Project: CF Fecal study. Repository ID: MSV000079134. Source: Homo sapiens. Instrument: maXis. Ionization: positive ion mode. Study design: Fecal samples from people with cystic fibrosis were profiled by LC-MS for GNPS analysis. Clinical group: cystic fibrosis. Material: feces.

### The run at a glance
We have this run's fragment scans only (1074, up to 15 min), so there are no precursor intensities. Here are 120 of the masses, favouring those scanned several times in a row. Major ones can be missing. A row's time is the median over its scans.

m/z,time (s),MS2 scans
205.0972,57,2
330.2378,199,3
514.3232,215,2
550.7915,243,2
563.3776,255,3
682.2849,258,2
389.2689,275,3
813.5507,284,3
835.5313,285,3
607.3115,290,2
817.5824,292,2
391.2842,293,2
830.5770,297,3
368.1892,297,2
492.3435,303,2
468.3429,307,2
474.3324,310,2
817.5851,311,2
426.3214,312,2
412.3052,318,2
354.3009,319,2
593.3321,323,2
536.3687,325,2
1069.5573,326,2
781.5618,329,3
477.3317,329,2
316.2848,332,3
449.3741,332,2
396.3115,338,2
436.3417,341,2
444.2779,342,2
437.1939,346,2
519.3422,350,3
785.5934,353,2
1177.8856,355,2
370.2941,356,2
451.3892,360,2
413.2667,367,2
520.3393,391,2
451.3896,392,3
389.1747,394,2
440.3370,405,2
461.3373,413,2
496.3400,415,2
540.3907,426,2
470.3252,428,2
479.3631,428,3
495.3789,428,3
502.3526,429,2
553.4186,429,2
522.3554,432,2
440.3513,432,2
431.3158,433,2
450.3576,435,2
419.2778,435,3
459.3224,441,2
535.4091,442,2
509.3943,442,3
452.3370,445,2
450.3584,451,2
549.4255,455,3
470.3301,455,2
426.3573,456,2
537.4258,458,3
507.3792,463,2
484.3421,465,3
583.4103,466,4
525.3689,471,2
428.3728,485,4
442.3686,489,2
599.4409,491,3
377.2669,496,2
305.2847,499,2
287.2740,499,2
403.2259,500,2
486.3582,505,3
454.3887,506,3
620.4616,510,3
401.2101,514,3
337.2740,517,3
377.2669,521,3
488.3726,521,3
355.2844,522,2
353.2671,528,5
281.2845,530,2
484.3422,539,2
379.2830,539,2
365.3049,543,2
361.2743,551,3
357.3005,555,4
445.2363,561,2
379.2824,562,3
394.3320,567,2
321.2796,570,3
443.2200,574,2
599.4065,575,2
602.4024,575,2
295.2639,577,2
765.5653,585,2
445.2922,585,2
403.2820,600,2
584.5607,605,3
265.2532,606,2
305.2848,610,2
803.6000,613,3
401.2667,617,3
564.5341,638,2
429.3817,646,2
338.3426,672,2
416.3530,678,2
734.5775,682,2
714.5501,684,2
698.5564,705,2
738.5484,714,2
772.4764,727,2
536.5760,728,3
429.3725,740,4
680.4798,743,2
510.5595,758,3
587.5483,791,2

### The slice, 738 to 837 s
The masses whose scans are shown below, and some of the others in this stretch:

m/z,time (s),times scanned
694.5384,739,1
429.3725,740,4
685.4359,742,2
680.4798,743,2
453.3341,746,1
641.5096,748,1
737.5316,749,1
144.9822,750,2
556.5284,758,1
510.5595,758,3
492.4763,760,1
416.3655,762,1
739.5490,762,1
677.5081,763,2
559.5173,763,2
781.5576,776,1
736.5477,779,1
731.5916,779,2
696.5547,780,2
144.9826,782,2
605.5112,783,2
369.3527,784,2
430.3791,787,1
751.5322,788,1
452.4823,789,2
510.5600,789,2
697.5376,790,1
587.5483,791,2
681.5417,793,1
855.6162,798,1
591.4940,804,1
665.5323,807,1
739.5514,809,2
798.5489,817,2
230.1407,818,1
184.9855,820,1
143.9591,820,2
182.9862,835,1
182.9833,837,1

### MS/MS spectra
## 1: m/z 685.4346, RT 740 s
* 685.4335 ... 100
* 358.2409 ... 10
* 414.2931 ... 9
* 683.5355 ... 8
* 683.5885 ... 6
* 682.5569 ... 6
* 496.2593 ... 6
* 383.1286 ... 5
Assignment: Best ion formula, uncertain: C42H63NaO4P+. Another ion of the same compound would help confirm this.

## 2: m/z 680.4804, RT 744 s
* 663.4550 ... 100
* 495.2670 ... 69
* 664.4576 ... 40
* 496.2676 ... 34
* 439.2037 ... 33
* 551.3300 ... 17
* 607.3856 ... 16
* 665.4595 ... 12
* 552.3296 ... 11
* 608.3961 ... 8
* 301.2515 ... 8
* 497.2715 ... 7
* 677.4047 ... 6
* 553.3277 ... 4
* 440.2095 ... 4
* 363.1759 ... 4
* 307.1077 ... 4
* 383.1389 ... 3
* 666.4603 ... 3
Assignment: Likely Tris(2,4-di-tert-butylphenyl)phosphate, CC(C)(C)c1ccc(OP(=O)(Oc2ccc(C(C)(C)C)cc2C(C)(C)C)Oc2ccc(C(C)(C)C)cc2C(C)(C)C)c(C(C)(C)C)c1 (C42H63O4P, [M+NH4]+). (p = 0.78). Class: Organic phosphoric acids and derivatives.
Peaks:
- 301.2515 = C21H33O+
- 363.1759 = C27H23O+
- 439.2037 = C26H32O4P+
- 495.2670 = C30H40O4P+ (C12H27N lost)
- 551.3300 = C34H48O4P+ (C8H19N lost)
- 663.4550 = C42H64O4P+ (NH3 lost)
Structure candidates for C42H63O4P [M+NH4]+, most likely first:
- Tris(2,4-di-tert-butylphenyl)phosphate, CC(C)(C)c1ccc(OP(=O)(Oc2ccc(C(C)(C)C)cc2C(C)(C)C)Oc2ccc(C(C)(C)C)cc2C(C)(C)C)c(C(C)(C)C)c1 78%
- none of these 22%

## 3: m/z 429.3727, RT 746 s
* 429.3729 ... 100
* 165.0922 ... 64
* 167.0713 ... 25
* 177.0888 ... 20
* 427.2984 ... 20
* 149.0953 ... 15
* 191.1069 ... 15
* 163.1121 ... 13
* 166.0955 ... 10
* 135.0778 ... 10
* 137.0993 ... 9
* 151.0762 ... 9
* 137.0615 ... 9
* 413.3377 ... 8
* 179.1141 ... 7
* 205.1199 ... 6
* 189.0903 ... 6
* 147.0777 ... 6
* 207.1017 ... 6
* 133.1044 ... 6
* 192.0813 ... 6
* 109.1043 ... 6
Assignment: The ion is C29H49O2+.

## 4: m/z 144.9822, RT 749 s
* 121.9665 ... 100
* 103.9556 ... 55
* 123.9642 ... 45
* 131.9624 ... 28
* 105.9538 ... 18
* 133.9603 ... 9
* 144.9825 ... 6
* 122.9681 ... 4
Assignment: Likely inorganic or metal-containing ion. (p = 0.80)

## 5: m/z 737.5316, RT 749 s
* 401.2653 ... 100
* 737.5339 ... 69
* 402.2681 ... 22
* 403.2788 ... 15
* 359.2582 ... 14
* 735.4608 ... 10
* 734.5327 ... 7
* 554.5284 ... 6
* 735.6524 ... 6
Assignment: Candidate ion formulas, none certain: C41H73N2O9+, score 0.16.

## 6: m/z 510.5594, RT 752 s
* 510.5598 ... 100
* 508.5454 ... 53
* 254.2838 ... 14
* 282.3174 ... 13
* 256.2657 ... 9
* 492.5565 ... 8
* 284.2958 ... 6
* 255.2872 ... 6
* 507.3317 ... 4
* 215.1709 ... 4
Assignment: Best ion formula, uncertain: C34H72NO+. This scan alone may not settle the call.

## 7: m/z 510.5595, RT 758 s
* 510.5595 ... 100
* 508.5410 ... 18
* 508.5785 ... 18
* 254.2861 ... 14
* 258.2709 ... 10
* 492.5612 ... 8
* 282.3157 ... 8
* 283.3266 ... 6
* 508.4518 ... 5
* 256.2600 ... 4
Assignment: The ion is C34H72NO+. This scan alone may not settle the call.

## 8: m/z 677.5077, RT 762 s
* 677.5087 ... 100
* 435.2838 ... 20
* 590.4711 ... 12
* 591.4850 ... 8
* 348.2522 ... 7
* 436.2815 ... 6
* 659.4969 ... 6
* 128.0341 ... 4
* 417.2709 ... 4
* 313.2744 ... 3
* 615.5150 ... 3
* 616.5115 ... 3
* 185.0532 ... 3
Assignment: Ion C37H70N2NaO7+, likely [M+Na]+ of C37H70N2O7; structure open. (p = 0.98). Class: Carboxylic acids and derivatives.
Peaks:
- 128.0341 = C5H6NO3+
- 185.0532 = C5H10N2NaO4+
- 313.2744 = C19H37O3+
- 417.2709 = C22H38N2NaO4+
- 435.2838 = C22H40N2NaO5+
- 659.4969 = C37H68N2NaO6+ (H2O lost)
- 677.5087 = C37H70N2NaO7+ precursor
Structure candidates for C37H70N2O7 [M+Na]+, most likely first:
- CC(C)CCCCCCCCCCCC(=O)OC(CCCCCCCCCCCC(C)C)CC(=O)NCC(=O)NC(CO)C(=O)O 48%
- NAGlySer 15:0/17:0, CCCCCCCCCCCCCCC(=O)OC(CCCCCCCC)CCCCCCCC(=O)NCC(=O)NC(CO)C(=O)O 7%
- CCCC(C)CCCCCCCCCC(CC(=O)NCC(=O)NC(CO)C(=O)O)OC(=O)CCCCCCCCCCCC(C)C 5%
- none of these 40%

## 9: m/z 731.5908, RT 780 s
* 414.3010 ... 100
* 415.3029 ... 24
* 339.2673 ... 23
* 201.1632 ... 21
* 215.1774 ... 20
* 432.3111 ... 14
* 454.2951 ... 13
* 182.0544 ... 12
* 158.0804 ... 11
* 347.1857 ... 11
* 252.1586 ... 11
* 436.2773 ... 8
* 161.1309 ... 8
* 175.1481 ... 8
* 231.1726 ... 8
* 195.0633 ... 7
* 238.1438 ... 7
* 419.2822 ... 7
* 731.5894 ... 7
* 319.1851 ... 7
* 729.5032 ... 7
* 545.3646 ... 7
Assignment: Ion C44H79N2O6+, likely [M+NH4]+ of C44H75NO6; structure open. (p = 0.84). Class: Steroids and steroid derivatives. This scan alone may not settle the call.
Peaks:
- 158.0804 = C7H12NO3+
- 175.1481 = C13H19+
- 201.1632 = C15H21+
- 238.1438 = C13H20NO3+
- 252.1586 = C14H22NO3+
- 319.1851 = C14H27N2O6+
- 339.2673 = C24H35O+
- 347.1857 = C20H27O5+
- 414.3010 = C26H40NO3+
- 432.3111 = C26H42NO4+
- 731.5894 = C44H79N2O6+ precursor

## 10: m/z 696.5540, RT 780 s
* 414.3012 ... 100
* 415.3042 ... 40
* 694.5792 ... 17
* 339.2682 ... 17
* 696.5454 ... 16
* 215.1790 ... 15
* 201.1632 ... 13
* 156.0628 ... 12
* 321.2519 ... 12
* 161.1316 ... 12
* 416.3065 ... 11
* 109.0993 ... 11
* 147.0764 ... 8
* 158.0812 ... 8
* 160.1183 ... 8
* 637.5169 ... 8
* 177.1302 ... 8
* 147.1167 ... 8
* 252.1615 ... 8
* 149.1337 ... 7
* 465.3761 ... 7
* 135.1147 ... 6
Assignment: Appears at about the same time as scan 9, and the two masses fit one molecule, C44H75NO6, as [M+NH4]+ there and [M+H-H2O]+ here. So this ion is probably C44H74NO5+.
Peaks:
- 147.1167 = C11H15+
- 158.0812 = C7H12NO3+
- 161.1316 = C12H17+
- 201.1632 = C15H21+
- 215.1790 = C16H23+
- 339.2682 = C24H35O+
- 414.3012 = C26H40NO3+
- 637.5169 = C42H69O4+ (C2H5NO lost)

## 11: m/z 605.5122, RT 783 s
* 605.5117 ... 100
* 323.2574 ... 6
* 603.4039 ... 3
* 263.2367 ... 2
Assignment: Best ion formula, uncertain: C36H70NaO5+. (p = 0.63).
Peaks:
- 263.2367 = C18H31O+
- 323.2574 = C20H35O3+
- 605.5117 = C36H70NaO5+ precursor

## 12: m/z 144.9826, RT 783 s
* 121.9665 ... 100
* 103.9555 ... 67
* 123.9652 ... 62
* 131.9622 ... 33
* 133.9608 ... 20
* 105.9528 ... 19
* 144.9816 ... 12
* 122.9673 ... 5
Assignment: Likely inorganic or metal-containing ion. (p = 0.80)

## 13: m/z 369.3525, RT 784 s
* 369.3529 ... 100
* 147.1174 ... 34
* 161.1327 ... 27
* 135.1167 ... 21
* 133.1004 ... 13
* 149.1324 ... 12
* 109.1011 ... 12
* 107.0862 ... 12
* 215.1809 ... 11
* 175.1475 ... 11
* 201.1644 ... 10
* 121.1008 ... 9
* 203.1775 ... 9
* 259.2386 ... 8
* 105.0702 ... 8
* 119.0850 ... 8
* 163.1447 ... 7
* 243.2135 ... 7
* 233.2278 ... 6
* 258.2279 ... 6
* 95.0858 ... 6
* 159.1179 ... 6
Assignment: The ion is C27H45+. (p = 1.00). Class: Steroids and steroid derivatives.
Peaks:
- 95.0858 = C7H11+
- 105.0702 = C8H9+
- 107.0862 = C8H11+
- 109.1011 = C8H13+
- 119.0850 = C9H11+
- 121.1008 = C9H13+
- 133.1004 = C10H13+
- 135.1167 = C10H15+
- 147.1174 = C11H15+
- 149.1324 = C11H17+
- 161.1327 = C12H17+
- 175.1475 = C13H19+ (C14H26 lost)
- 201.1644 = C15H21+ (C12H24 lost)
- 369.3529 = C27H45+ precursor

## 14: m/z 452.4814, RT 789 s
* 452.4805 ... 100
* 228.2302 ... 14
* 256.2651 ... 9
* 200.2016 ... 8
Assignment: The ion is C30H62NO+. This scan alone may not settle the call.

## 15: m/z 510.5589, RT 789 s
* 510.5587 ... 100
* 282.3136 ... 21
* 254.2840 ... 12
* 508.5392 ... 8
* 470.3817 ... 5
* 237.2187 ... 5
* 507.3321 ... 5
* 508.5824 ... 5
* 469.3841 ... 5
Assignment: Best ion formula, uncertain: C34H72NO+. This scan alone may not settle the call.

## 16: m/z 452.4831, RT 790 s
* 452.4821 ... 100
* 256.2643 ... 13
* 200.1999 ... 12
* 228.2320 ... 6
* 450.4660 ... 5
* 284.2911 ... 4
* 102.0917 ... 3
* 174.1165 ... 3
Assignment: Ion C30H62NO+, likely [M+H]+ of C30H61NO; structure open. (p = 0.93).
Peaks:
- 102.0917 = C5H12NO+
- 200.1999 = C12H26NO+
- 228.2320 = C14H30NO+
- 256.2643 = C16H34NO+ (C14H28 lost)
- 452.4821 = C30H62NO+ precursor
Structure candidates for C30H61NO [M+H]+, most likely first:
- N-octadecyldodecanamide, CCCCCCCCCCCCCCCCCCNC(=O)CCCCCCCCCCC 46%
- N-hexadecyltetradecanamide, CCCCCCCCCCCCCCCCNC(=O)CCCCCCCCCCCCC 9%
- N-tetradecylhexadecanamide, CCCCCCCCCCCCCCCC(=O)NCCCCCCCCCCCCCC 6%
- none of these 39%

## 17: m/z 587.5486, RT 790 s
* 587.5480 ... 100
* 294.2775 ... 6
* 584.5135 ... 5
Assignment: The ion is C36H72N2NaO2+. Another ion of the same compound would help confirm this. (p = 0.98)

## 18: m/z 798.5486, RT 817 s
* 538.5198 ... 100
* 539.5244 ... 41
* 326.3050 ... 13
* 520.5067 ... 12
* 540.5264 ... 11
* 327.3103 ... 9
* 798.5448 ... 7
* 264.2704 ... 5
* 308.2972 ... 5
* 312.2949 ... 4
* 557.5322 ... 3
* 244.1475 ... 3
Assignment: A weak lead: PI-Cer 34:0;O3, C40H80NO12P, [M+H]+. (p = 0.60).
Peaks:
- 326.3050 = C20H40NO2+
- 520.5067 = C34H66NO2+
- 538.5198 = C34H68NO3+
- 798.5448 = C40H81NO12P+ precursor

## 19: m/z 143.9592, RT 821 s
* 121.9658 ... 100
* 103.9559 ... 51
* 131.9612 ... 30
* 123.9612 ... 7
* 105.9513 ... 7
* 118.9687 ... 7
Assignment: Likely inorganic or metal-containing ion. (p = 0.80)

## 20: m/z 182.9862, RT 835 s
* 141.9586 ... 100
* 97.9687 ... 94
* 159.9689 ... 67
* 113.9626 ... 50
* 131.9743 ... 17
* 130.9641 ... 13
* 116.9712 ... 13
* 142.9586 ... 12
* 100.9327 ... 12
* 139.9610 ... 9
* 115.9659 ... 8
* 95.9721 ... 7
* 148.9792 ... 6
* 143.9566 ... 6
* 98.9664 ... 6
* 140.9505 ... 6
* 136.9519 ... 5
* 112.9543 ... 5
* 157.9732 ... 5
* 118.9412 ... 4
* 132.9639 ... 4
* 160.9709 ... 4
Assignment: Likely inorganic or metal-containing ion. (p = 0.80)

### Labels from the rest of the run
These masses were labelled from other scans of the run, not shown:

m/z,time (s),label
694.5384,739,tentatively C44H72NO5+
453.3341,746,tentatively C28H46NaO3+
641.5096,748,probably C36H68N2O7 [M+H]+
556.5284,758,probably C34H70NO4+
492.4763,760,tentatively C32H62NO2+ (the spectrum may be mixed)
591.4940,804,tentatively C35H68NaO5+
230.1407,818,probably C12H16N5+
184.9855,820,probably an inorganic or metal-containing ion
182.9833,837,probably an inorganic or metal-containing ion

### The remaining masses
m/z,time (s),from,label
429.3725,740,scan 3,probably C29H49O2+
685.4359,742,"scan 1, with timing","probably [M+Na]+ of the molecule that gives 680.4798 (likely Tris(2,4-di-tert-butylphenyl)phosphate), usually a lab contaminant"
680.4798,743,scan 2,"likely Tris(2,4-di-tert-butylphenyl)phosphate, C42H63O4P [M+NH4]+, usually a lab contaminant"
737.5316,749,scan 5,unknown
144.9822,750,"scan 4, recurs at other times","probably an inorganic or metal-containing ion (perhaps background, or a peak's tail)"
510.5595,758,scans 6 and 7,tentatively C34H72NO+
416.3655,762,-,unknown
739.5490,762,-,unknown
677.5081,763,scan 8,probably C37H70N2O7 [M+Na]+
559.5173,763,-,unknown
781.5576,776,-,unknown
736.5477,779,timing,probably [M+Na]+ of the molecule that gives 731.5916 (C44H75NO6)
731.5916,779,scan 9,probably C44H75NO6 [M+NH4]+
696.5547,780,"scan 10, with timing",probably [M+H-H2O]+ of the molecule that gives 731.5916 (C44H75NO6)
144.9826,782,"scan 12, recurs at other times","probably an inorganic or metal-containing ion (perhaps background, or a peak's tail)"
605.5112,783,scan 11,tentatively C36H70NaO5+
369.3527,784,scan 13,C27H45+
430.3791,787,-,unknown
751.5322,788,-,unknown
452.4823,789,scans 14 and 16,probably C30H61NO [M+H]+
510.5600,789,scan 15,tentatively C34H72NO+
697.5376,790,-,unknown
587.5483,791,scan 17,probably C36H72N2NaO2+
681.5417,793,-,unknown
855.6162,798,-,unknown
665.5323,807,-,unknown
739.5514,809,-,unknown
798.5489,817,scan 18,"tentatively PI-Cer 34:0;O3, C40H80NO12P [M+H]+"
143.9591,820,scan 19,probably an inorganic or metal-containing ion
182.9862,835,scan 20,probably an inorganic or metal-containing ion

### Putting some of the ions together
- At 743 s, 2 masses probably come from one molecule, likely Tris(2,4-di-tert-butylphenyl)phosphate (C42H63O4P), usually a lab contaminant: 680.4798 [M+NH4]+ and 685.4359 [M+Na]+.
- At 779 s, 3 masses probably come from one molecule, C44H75NO6: 731.5916 [M+NH4]+, 736.5477 [M+Na]+ and 696.5547 [M+H-H2O]+.